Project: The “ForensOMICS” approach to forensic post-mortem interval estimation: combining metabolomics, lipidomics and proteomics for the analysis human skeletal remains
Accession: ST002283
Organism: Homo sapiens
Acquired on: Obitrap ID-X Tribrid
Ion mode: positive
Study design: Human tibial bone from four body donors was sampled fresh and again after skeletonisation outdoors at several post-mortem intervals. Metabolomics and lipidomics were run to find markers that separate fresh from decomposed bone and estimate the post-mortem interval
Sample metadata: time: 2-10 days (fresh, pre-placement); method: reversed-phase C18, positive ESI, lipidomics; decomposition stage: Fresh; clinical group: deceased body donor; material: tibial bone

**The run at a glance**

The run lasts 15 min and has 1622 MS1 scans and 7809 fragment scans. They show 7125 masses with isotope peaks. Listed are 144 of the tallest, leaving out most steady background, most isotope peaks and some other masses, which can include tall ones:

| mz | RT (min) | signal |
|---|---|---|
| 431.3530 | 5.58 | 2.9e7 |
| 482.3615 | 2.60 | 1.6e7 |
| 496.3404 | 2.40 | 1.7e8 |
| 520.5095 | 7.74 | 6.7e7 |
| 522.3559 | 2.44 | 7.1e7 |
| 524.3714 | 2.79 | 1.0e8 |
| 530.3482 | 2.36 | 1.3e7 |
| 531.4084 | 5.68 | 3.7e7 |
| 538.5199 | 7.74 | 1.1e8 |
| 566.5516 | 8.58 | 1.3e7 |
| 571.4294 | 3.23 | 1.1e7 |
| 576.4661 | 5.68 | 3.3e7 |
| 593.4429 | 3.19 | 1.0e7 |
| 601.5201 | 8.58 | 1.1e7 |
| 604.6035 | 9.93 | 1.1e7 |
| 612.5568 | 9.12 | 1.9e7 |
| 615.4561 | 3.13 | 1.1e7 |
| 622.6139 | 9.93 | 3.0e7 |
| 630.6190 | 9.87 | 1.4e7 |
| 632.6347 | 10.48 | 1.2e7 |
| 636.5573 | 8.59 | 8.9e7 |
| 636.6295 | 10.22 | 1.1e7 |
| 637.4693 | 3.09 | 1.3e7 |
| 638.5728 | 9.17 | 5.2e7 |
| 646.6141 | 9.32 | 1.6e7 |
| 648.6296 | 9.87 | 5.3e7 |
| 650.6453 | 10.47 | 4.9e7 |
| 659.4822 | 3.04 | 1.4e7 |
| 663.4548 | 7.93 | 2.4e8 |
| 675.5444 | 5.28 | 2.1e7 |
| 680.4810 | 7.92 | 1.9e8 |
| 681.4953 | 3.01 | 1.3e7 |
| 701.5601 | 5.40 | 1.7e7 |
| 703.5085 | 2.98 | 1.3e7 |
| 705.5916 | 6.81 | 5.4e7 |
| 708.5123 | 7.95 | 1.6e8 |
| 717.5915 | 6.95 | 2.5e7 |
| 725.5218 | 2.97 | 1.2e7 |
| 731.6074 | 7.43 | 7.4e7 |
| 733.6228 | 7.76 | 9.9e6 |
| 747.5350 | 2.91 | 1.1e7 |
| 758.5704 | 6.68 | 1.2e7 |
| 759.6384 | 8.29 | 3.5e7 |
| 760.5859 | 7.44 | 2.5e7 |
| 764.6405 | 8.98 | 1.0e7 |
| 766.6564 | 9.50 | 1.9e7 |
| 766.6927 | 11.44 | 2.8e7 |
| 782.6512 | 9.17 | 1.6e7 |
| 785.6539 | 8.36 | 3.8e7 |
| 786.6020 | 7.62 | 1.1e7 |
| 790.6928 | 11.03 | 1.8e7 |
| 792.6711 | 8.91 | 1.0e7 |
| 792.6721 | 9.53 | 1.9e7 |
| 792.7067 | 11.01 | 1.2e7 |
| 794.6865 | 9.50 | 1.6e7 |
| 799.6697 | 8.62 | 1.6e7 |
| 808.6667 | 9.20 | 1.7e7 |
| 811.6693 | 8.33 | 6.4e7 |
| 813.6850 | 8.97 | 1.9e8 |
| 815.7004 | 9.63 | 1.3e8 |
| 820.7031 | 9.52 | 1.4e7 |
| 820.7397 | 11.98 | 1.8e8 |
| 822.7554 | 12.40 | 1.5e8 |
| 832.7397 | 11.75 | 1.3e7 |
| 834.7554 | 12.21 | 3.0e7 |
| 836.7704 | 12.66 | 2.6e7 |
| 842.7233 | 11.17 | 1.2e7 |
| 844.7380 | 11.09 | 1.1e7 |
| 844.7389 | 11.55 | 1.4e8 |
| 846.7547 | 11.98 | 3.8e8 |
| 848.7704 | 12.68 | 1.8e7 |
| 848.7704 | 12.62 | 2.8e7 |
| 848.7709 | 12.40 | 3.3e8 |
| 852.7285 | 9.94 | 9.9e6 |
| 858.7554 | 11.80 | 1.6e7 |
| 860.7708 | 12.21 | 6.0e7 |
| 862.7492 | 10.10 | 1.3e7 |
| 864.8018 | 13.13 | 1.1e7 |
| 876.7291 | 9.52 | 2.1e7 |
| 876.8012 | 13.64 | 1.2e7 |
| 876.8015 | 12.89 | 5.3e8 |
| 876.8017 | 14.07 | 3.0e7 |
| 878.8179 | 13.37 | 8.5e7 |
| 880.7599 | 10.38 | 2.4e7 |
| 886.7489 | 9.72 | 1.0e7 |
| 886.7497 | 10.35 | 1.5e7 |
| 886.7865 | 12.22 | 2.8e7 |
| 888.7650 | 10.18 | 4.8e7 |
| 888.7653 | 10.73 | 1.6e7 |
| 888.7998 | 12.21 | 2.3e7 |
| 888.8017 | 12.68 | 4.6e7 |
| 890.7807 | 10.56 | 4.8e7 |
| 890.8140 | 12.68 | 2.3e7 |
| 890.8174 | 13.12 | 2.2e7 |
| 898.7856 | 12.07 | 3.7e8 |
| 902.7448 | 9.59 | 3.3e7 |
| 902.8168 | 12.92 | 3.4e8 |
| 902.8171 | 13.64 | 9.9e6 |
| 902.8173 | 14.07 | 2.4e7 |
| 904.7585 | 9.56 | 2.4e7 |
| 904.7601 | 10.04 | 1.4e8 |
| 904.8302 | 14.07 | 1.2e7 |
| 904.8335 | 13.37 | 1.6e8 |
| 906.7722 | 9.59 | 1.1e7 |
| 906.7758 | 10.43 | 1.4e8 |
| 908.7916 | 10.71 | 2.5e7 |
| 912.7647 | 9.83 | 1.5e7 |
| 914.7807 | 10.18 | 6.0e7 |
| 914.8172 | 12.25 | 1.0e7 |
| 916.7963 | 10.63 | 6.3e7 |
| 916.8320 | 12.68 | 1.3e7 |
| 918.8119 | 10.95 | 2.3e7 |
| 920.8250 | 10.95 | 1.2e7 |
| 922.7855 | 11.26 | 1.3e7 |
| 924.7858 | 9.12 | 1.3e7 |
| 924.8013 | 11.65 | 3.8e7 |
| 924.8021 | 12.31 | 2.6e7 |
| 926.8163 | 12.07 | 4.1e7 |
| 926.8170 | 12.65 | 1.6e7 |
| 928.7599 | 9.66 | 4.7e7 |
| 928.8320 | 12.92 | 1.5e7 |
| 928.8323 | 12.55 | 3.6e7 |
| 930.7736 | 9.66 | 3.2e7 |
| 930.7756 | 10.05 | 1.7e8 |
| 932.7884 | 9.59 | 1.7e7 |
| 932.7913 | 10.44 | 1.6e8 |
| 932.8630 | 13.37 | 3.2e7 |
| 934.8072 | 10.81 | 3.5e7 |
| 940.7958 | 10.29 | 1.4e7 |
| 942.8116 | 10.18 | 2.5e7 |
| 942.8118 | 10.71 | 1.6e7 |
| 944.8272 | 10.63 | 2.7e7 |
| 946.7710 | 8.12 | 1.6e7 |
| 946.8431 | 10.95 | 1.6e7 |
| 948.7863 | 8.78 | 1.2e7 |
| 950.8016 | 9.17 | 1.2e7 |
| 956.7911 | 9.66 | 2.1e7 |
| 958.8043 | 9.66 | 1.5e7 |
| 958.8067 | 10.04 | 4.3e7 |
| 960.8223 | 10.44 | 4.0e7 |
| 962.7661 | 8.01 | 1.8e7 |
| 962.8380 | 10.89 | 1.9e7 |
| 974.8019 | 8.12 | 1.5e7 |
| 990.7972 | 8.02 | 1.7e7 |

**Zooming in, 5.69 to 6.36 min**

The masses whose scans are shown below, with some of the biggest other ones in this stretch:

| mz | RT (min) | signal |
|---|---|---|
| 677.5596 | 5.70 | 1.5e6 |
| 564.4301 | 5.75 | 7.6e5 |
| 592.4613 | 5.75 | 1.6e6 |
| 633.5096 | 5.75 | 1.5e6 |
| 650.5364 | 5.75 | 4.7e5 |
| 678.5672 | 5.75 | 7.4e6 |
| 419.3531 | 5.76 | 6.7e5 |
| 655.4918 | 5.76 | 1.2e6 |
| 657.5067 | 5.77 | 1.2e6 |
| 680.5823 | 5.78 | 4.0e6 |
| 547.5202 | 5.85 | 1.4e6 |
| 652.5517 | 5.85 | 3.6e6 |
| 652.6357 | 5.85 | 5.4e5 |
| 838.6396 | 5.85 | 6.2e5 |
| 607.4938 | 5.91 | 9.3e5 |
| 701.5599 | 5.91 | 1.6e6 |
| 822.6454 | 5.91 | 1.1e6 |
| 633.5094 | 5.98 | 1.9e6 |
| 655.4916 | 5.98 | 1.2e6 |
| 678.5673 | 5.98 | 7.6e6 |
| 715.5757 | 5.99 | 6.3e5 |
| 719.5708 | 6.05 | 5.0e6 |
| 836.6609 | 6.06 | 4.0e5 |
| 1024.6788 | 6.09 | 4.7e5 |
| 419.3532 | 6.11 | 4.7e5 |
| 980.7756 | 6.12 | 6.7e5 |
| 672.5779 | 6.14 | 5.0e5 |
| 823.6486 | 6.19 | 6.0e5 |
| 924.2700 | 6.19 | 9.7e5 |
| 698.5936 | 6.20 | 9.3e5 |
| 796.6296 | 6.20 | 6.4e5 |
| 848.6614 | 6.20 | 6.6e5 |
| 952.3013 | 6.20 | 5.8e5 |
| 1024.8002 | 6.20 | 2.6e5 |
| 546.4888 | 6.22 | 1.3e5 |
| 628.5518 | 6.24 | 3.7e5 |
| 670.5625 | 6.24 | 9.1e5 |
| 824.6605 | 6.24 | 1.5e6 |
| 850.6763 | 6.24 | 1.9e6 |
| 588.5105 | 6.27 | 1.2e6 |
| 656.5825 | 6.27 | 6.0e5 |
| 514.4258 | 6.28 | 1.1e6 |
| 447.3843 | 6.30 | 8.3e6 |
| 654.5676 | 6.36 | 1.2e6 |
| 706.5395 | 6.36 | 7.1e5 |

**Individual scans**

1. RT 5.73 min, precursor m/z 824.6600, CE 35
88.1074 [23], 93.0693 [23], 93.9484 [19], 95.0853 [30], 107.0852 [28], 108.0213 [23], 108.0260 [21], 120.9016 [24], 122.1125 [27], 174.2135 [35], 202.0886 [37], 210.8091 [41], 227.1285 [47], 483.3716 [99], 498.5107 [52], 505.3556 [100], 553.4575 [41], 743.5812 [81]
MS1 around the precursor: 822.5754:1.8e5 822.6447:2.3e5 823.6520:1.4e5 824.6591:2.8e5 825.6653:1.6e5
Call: Best ion formula, uncertain: C48H90NO9+. A better scan would help confirm this.

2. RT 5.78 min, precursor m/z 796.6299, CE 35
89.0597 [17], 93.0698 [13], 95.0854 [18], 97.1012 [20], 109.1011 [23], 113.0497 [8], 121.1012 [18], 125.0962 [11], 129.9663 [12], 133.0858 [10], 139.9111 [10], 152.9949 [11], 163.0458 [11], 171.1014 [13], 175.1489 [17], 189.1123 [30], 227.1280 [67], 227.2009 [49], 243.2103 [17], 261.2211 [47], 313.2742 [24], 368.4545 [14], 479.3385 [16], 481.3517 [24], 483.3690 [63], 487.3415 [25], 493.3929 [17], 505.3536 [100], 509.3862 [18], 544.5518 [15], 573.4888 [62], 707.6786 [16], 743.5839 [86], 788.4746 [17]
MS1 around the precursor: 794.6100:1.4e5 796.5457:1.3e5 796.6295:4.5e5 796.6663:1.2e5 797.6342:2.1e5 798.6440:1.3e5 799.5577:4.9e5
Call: Best ion formula, uncertain: C46H86NO9+. (p = 0.85)

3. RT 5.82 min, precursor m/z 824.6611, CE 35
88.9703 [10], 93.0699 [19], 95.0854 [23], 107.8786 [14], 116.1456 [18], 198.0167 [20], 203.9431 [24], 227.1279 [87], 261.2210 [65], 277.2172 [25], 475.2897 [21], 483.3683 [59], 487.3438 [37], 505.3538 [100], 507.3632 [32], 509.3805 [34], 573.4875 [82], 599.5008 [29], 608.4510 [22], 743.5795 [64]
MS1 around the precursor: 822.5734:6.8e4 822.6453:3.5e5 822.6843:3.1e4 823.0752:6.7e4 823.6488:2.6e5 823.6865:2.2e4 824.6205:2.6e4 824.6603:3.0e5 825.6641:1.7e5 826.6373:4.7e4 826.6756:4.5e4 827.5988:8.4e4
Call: Best ion formula, uncertain: C48H90NO9+. A better scan would help confirm this. (p = 0.77)

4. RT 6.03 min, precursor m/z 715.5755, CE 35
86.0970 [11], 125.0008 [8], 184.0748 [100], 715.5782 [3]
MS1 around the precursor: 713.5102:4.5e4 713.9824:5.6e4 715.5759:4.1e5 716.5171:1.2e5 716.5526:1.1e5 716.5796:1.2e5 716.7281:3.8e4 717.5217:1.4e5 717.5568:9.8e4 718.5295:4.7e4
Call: Probably SM 35:2;O2, C40H79N2O6P, as [M+H]+. (p = 0.83)

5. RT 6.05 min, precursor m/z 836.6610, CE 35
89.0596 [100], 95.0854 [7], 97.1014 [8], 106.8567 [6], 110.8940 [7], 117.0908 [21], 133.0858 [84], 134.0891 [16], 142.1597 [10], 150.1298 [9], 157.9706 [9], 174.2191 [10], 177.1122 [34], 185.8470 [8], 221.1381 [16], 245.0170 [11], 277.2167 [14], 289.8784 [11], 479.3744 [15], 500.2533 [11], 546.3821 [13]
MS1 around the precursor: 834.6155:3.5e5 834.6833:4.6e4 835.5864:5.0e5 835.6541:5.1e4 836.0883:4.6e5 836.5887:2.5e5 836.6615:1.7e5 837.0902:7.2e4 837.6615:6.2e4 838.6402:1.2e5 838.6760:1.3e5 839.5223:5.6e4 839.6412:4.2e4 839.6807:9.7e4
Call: Low-mass fragments fit 133.0858 C6H13O3+, 117.0908 C6H13O2+, 97.1014 C7H13+, 95.0854 C7H11+, 89.0596 C4H9O2+. No confident formula. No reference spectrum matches. The spectrum may be mixed.

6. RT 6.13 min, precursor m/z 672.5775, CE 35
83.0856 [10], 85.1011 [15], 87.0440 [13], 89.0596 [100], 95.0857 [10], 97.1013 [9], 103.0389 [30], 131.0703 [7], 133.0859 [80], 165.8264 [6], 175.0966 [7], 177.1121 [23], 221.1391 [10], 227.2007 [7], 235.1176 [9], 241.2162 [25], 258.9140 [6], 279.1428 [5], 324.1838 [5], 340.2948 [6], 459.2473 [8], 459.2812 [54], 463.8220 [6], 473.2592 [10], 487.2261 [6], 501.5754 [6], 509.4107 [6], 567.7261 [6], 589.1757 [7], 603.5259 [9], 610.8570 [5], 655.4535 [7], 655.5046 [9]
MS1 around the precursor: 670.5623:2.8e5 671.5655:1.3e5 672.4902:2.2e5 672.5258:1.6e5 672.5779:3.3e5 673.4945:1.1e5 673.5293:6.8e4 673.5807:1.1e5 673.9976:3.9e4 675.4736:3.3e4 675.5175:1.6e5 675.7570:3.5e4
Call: Best ion formula, uncertain: C39H78NO7+. The call may need more than this one scan. (p = 0.67) The spectrum may be mixed.

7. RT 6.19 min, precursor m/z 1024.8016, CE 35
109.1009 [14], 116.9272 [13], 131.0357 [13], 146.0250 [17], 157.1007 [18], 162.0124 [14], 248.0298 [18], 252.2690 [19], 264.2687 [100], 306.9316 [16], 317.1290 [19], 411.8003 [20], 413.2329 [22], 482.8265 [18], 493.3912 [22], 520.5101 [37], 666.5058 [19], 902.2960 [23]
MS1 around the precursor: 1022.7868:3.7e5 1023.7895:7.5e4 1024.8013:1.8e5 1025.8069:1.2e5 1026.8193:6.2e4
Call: Low-mass fragments fit 157.1007 C12H13+, 109.1009 C8H13+. No confident formula. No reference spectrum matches.

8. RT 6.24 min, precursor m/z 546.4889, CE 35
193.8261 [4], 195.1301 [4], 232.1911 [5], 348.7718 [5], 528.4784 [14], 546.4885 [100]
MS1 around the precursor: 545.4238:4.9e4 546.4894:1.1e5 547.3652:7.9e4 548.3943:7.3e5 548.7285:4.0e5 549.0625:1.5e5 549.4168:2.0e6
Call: Precursor loses H2O to 528.4784. Best ion formula, uncertain: C35H64NO3+. (p = 0.64)

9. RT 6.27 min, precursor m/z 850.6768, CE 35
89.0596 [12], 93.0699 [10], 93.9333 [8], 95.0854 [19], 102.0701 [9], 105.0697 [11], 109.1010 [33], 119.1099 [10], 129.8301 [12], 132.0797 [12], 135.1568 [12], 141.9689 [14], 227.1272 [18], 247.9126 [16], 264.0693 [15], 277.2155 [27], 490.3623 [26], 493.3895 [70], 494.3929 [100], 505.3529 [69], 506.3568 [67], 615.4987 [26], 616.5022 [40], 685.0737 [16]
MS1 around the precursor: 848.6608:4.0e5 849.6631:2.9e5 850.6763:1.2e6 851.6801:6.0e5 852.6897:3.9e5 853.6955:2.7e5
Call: Low-mass fragments fit 109.1010 C8H13+, 105.0697 C8H9+, 95.0854 C7H11+, 93.0699 C7H9+, 89.0596 C4H9O2+. No confident formula. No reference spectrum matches.

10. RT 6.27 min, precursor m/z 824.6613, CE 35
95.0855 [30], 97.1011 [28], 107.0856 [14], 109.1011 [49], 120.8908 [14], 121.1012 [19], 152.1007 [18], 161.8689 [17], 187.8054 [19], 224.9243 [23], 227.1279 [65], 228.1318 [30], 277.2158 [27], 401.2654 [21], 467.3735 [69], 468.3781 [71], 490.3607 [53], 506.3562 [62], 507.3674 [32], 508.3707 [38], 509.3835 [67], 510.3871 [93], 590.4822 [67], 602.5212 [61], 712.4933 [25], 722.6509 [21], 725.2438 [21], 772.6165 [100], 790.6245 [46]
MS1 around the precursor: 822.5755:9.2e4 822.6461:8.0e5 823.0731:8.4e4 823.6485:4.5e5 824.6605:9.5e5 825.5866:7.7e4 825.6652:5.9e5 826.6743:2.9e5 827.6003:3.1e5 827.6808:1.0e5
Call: Best ion formula, uncertain: C48H90NO9+. A better scan would help confirm this.

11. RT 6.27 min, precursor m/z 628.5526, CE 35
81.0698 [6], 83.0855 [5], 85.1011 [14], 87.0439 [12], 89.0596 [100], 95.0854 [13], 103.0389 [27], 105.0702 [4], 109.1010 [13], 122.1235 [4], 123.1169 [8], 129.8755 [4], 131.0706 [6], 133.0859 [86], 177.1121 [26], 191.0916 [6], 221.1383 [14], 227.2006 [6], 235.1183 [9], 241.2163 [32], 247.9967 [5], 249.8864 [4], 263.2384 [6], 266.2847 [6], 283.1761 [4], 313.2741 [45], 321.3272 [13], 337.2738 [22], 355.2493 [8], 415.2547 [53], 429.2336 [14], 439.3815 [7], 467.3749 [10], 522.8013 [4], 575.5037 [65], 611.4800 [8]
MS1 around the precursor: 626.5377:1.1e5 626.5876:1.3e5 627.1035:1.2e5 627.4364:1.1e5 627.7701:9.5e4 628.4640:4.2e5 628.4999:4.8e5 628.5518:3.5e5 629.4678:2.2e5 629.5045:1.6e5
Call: Best ion formula, uncertain: C37H74NO6+. The spectrum may be mixed.

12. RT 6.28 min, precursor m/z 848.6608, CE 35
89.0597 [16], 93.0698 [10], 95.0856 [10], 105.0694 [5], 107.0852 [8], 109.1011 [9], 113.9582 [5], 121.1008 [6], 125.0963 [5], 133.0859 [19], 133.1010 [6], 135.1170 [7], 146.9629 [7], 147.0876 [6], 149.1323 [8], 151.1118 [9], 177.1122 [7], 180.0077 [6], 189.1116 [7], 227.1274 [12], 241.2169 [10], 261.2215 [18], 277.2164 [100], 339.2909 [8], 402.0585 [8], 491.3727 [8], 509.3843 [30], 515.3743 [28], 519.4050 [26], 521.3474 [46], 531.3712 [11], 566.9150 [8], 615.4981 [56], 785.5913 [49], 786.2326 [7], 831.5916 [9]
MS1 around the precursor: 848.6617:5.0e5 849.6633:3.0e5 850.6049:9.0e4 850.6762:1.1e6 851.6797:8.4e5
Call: Best ion formula, uncertain: C50H90NO9+.

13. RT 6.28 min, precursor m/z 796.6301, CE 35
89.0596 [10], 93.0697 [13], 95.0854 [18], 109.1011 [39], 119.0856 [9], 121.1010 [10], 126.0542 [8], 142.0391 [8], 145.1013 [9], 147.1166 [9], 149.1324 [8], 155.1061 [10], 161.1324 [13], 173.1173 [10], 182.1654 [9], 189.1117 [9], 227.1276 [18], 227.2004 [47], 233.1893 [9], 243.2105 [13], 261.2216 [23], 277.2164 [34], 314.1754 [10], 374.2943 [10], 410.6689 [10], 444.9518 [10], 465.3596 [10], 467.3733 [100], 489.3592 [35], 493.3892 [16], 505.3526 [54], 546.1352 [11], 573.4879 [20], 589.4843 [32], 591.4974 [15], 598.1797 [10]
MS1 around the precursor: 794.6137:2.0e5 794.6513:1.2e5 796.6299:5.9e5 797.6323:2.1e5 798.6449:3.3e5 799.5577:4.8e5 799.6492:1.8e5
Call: Best ion formula, uncertain: C46H86NO9+.

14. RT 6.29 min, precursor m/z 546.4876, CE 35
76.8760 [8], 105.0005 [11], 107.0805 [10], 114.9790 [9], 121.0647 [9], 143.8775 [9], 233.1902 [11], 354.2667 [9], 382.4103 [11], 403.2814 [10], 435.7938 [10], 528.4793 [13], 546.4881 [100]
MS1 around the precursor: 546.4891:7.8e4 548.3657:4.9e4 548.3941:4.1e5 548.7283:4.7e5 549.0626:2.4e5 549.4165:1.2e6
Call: Best ion formula, uncertain: C35H64NO3+. A better scan would help confirm this.

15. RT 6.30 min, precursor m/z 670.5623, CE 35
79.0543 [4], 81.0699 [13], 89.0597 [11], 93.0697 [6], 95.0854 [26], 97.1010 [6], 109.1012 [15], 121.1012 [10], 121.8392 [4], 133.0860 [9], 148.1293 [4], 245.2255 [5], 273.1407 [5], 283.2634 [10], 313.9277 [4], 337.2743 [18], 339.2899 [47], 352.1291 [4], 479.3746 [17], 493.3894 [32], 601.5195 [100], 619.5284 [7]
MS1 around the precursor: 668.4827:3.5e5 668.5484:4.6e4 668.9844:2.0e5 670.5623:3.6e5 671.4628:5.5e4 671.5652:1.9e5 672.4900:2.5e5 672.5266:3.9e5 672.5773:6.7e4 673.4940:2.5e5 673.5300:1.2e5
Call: Ion formula C39H76NO7+; adduct and structure open.

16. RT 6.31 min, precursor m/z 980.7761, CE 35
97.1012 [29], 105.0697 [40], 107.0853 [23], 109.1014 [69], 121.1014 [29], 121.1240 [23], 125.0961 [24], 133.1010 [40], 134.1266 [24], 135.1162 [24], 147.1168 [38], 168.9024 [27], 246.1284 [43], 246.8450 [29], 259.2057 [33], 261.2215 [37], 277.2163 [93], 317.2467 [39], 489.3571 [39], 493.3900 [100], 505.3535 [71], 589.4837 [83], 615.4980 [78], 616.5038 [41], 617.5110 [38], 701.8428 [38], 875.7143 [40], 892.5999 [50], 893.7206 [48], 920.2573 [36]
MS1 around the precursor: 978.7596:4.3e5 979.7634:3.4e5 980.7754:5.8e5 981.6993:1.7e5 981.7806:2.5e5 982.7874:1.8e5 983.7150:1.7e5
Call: Low-mass fragments fit 147.1168 C11H15+, 133.1010 C10H13+, 121.1014 C9H13+, 109.1014 C8H13+, 105.0697 C8H9+. No confident formula. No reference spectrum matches.

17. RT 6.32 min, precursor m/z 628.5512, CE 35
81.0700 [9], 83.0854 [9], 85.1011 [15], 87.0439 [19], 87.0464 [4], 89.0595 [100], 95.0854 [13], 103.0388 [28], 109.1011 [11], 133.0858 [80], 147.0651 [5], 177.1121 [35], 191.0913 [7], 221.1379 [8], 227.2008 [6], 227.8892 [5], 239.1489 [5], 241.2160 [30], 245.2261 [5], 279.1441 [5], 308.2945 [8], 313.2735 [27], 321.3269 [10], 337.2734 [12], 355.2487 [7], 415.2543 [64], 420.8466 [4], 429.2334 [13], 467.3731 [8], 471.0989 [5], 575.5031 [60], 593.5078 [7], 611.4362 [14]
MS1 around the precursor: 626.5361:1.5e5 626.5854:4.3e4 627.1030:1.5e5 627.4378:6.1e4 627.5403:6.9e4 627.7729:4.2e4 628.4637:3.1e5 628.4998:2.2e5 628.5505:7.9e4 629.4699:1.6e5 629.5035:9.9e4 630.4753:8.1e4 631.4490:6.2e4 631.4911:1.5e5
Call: Best ion formula, uncertain: C37H74NO6+. The spectrum may be mixed.

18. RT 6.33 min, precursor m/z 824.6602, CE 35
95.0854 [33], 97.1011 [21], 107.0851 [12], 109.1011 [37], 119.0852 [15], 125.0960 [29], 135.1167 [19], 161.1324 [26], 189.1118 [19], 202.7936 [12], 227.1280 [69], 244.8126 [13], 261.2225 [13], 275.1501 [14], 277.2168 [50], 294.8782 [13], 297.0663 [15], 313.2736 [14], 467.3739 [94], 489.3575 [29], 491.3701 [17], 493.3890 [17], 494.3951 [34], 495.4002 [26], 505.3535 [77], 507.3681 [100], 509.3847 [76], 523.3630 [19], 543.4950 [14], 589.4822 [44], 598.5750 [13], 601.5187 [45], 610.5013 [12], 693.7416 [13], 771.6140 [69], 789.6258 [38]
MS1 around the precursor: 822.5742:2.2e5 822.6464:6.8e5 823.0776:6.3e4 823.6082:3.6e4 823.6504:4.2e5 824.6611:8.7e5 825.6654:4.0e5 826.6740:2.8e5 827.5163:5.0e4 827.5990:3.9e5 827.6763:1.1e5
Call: Best ion formula, uncertain: C48H90NO9+.

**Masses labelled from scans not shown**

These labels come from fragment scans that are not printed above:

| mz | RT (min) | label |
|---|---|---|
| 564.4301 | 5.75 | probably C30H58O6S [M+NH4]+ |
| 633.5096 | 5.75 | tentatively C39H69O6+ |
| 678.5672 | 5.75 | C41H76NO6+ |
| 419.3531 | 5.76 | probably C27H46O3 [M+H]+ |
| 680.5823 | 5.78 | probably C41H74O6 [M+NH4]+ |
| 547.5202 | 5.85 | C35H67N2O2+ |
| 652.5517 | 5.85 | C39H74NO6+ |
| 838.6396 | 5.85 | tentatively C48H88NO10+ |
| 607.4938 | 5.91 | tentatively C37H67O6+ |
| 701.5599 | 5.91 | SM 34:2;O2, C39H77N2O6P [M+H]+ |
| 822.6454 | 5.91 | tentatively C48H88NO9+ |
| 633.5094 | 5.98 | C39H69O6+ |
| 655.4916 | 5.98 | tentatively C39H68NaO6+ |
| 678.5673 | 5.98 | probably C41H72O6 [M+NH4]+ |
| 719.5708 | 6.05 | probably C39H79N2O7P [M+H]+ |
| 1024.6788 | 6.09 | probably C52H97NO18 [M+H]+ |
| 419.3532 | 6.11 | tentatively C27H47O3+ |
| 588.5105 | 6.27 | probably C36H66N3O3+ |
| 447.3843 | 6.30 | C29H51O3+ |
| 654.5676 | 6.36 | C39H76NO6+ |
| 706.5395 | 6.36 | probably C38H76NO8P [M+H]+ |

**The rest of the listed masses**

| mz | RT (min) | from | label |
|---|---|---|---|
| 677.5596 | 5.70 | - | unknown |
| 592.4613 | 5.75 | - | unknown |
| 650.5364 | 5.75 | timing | probably [M+NH4]+ of the molecule that gives 633.5096 (tentatively C39H68O6) |
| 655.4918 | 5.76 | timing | probably [M+Na]+ of the molecule that gives 633.5096 (tentatively C39H68O6) |
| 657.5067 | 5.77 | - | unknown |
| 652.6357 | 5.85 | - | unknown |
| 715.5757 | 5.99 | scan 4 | likely SM 35:2;O2, C40H79N2O6P [M+H]+ |
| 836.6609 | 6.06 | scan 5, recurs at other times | unknown (perhaps background, or a peak's tail) |
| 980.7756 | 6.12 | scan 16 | unknown |
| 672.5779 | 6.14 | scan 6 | tentatively C39H78NO7+ (the spectrum may be mixed) |
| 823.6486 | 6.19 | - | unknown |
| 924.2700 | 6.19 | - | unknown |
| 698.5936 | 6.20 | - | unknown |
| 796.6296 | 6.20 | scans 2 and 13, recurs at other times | tentatively C46H86NO9+ (perhaps background, or a peak's tail) |
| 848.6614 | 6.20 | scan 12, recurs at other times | tentatively C50H90NO9+ (perhaps background, or a peak's tail) |
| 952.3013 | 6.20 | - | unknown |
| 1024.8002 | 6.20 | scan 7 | unknown |
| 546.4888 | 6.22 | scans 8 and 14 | tentatively C35H64NO3+ |
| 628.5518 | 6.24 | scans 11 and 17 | tentatively C37H74NO6+ (the spectrum may be mixed) |
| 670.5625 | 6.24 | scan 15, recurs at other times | probably C39H76NO7+ (perhaps background, or a peak's tail) |
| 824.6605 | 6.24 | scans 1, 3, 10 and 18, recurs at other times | tentatively C48H90NO9+ (perhaps background, or a peak's tail) |
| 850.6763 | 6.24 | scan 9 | unknown |
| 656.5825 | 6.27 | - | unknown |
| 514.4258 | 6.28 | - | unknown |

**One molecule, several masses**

- At 5.75 min, 3 masses probably come from one molecule, C39H68O6: 633.5096 [M+H]+, 655.4918 [M+Na]+ and 650.5364 [M+NH4]+.